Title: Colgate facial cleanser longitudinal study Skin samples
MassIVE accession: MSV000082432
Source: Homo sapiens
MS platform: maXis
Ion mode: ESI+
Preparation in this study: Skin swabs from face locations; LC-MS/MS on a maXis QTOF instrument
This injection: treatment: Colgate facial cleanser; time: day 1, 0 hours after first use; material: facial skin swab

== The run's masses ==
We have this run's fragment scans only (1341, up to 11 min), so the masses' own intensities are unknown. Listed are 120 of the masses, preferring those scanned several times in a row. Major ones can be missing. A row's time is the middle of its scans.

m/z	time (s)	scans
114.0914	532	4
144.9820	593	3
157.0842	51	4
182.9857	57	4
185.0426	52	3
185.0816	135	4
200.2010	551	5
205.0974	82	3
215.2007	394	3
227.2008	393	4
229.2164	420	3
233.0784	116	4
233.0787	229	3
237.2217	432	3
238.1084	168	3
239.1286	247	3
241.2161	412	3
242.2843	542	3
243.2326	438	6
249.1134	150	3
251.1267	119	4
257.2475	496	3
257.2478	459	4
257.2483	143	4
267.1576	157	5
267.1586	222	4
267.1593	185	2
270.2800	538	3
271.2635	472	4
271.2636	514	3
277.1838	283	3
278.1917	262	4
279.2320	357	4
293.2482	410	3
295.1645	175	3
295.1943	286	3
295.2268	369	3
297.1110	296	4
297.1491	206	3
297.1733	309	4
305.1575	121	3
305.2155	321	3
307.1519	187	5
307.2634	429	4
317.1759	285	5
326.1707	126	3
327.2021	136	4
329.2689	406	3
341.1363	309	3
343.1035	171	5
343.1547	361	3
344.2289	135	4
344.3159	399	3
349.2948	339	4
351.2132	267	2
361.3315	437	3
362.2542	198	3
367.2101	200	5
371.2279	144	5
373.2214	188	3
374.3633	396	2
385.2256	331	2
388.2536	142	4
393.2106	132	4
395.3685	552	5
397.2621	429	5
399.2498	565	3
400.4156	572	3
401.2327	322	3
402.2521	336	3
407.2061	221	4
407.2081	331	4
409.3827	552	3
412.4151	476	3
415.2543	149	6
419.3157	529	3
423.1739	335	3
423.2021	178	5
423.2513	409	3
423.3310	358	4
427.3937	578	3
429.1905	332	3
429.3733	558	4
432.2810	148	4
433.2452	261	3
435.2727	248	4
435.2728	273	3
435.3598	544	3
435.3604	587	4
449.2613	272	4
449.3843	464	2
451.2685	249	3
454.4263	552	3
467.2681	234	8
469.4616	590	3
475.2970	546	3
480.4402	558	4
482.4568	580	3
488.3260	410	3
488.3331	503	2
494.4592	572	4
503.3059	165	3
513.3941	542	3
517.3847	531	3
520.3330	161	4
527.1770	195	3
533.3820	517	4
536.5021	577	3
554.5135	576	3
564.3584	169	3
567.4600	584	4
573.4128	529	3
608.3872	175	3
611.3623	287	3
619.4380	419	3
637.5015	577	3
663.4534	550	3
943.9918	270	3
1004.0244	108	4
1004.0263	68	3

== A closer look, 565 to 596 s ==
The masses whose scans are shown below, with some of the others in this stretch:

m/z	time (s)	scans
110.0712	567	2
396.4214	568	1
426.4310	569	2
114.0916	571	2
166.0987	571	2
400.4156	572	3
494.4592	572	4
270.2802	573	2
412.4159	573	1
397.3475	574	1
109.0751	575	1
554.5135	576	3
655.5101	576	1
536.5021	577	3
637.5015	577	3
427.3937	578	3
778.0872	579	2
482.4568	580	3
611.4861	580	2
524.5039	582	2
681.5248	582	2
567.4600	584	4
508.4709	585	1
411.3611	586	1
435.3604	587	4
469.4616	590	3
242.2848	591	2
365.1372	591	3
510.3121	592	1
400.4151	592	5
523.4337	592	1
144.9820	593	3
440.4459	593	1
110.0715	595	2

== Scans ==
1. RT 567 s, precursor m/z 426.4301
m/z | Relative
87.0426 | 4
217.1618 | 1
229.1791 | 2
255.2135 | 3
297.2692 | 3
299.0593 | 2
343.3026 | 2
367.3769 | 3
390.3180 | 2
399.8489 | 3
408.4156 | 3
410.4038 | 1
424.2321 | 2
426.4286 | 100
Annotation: Ion formula probably C27H56NO2+.

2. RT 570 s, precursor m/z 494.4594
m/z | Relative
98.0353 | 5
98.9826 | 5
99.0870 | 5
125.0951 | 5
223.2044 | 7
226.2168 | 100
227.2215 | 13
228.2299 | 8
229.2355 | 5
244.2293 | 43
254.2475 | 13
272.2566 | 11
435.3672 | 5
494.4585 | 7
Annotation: A weak lead: Cer 31:2;O2, C31H59NO3, [M+H]+. Estimated probability 0.61.
Annotated peaks: 125.0951 C8H13O+; 223.2044 C15H27O+; 226.2168 C14H28NO+; 228.2299 C14H30NO+; 254.2475 C16H32NO+; 272.2566 C16H34NO2+; 494.4585 C31H60NO3+ (precursor)

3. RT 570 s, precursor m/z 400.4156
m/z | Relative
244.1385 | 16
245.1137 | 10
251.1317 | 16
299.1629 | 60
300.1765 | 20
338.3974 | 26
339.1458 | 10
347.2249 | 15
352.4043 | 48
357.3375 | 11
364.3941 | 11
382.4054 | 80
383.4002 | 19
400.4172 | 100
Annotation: Precursor loses H2O to 382.4054, 2 H2O to 364.3941. Formula: undetermined. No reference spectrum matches.

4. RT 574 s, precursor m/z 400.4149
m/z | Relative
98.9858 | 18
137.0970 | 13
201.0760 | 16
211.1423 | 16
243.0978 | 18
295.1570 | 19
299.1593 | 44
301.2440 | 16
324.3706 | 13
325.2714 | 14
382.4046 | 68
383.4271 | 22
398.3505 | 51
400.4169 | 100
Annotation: Ion formula probably C25H54NO2+.

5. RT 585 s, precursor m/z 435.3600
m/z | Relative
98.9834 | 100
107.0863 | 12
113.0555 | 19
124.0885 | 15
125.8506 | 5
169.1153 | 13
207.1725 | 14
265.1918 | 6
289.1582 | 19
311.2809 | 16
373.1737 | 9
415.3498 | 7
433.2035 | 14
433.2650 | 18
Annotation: Tentatively Tris(2-ethylhexyl)phosphate, CCCCC(CC)COP(=O)(OCC(CC)CCCC)OCC(CC)CCCC or a related isomer (C24H51O4P, [M+H]+). Estimated probability 0.63. Likely class: Organic phosphoric acids and derivatives.
Annotated peaks: 98.9834 H4O4P+; 107.0863 C8H11+; 207.1725 C14H23O+; 265.1918 C13H30O3P+
Chance of each structure for C24H51O4P [M+H]+: Tris(2-ethylhexyl)phosphate, CCCCC(CC)COP(=O)(OCC(CC)CCCC)OCC(CC)CCCC, p=43%; none of these, p=57%

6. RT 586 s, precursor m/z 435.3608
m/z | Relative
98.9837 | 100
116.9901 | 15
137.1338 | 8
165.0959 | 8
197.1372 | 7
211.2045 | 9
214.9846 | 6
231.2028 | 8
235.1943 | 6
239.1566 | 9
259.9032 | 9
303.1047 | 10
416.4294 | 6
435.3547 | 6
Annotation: Ion C24H52O4P+, likely [M+H]+ of C24H51O4P; structure open. Estimated probability 0.73. Likely class: Organic phosphoric acids and derivatives. A better scan would help confirm this.
Annotated peaks: 98.9837 H4O4P+; 211.2045 C14H27O+; 435.3547 C24H52O4P+ (precursor)
Chance of each structure for C24H51O4P [M+H]+: Tris(2-ethylhexyl)phosphate, CCCCC(CC)COP(=O)(OCC(CC)CCCC)OCC(CC)CCCC, p=35%; didodecyl hydrogen phosphate, CCCCCCCCCCCCOP(=O)(O)OCCCCCCCCCCCC, p=4%; trioctyl phosphate, CCCCCCCCOP(=O)(OCCCCCCCC)OCCCCCCCC, p=3%; none of these, p=58%

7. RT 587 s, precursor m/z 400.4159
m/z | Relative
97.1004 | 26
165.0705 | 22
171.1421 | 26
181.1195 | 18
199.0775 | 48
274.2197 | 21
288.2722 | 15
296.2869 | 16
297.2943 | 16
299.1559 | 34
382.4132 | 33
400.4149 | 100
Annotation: Ion formula C25H54NO2+; adduct and structure open. A better scan would help confirm this.

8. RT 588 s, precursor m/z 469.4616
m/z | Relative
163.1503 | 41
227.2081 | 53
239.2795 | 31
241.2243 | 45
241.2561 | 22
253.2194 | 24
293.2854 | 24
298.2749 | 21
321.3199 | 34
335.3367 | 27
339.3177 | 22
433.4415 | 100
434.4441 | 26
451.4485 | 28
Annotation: Ion formula probably C30H61O3+. Some main peaks are unassigned, so the spectrum may be mixed.

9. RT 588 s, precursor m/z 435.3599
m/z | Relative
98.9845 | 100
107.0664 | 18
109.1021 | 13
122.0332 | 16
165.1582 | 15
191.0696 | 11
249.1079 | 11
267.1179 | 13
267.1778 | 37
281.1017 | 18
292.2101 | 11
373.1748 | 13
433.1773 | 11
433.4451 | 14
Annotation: Ion formula C24H52O4P+; adduct and structure open. Some main peaks are unassigned, so the spectrum may be mixed.

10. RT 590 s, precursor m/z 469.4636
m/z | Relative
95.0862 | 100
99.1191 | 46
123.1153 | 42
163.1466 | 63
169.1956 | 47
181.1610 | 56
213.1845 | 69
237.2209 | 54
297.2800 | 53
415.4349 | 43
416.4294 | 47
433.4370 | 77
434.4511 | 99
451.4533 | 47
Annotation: Ion formula probably C30H61O3+. A better scan would help confirm this. Estimated probability 0.81.
Annotated peaks: 95.0862 C7H11+; 123.1153 C9H15+; 163.1466 C12H19+; 169.1956 C12H25+; 213.1845 C13H25O2+; 237.2209 C16H29O+; 297.2800 C19H37O2+; 433.4370 C30H57O+ (2 H2O lost); 451.4533 C30H59O2+ (H2O lost)
Chance of each structure for C30H60O3 [M+H]+: 30-hydroxytriacontanoate, O=C(O)CCCCCCCCCCCCCCCCCCCCCCCCCCCCCO, p=6%; dodecyl 12-hydroxyoctadecanoate, CCCCCCCCCCCCOC(=O)CCCCCCCCCCC(O)CCCCCC, p=4%; none of these, p=90%

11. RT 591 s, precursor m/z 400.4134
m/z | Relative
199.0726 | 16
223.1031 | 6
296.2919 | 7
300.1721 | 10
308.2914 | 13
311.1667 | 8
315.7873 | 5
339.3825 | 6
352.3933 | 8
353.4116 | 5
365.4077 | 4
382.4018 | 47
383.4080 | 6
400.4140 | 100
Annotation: Ion formula probably C25H54NO2+.

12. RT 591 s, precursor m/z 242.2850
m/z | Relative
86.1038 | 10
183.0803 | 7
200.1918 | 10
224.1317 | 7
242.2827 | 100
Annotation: Ion formula probably C16H36N+.

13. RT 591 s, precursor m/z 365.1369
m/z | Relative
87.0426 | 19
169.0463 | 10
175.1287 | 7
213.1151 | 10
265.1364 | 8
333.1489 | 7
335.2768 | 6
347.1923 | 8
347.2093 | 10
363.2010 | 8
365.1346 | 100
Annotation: Ion formula probably C20H22NaO5+. Another ion of the same compound would help confirm this.

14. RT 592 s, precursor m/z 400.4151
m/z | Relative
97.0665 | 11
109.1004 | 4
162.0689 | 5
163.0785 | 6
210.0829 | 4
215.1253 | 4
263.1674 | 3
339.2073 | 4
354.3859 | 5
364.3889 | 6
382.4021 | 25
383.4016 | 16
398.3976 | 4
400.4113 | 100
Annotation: Ion formula probably C25H54NO2+. A better scan would help confirm this.

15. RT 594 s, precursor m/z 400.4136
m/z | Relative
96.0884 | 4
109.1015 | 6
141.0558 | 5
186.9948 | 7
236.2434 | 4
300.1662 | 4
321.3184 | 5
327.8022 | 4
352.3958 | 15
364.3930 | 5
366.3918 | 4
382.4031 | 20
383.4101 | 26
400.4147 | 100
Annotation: Ion formula probably C25H54NO2+. Estimated probability 0.79.
Annotated peaks: 109.1015 C8H13+; 352.3958 C24H50N+ (CH4O2 lost); 364.3930 C25H50N+ (2 H2O lost); 382.4031 C25H52NO+ (H2O lost); 400.4147 C25H54NO2+ (precursor)

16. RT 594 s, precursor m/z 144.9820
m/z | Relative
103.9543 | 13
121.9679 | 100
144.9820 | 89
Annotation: Ion formula probably C5H2N2NaS+. A better scan would help confirm this. Some main peaks are unassigned, so the spectrum may be mixed.

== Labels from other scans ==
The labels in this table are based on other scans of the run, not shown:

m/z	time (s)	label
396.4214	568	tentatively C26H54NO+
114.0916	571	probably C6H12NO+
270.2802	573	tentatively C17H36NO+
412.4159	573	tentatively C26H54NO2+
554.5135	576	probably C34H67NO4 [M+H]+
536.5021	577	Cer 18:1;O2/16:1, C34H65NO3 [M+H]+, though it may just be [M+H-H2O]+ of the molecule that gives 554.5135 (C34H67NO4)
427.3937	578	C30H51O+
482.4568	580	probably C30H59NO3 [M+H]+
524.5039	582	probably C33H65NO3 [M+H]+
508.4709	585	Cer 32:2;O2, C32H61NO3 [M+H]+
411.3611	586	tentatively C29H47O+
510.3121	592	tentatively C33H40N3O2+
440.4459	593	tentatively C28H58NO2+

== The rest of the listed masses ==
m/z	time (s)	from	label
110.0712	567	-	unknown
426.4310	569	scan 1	tentatively C27H56NO2+
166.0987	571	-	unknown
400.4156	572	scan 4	tentatively C25H54NO2+
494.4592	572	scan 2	tentatively Cer 31:2;O2, C31H59NO3 [M+H]+
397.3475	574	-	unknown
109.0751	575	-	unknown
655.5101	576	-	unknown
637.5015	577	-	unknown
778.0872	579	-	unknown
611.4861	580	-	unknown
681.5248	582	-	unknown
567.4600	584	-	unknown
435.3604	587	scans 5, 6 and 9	tentatively Tris(2-ethylhexyl)phosphate or an isomer, C24H51O4P [M+H]+, usually a lab contaminant
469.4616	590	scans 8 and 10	tentatively C30H61O3+ (the spectrum may be mixed)
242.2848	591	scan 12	tentatively C16H36N+
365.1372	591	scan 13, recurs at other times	tentatively C20H22NaO5+ (perhaps background, or a peak's tail)
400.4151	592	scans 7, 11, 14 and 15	probably C25H54NO2+
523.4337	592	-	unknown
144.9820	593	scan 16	tentatively C5H2N2NaS+ (the spectrum may be mixed)
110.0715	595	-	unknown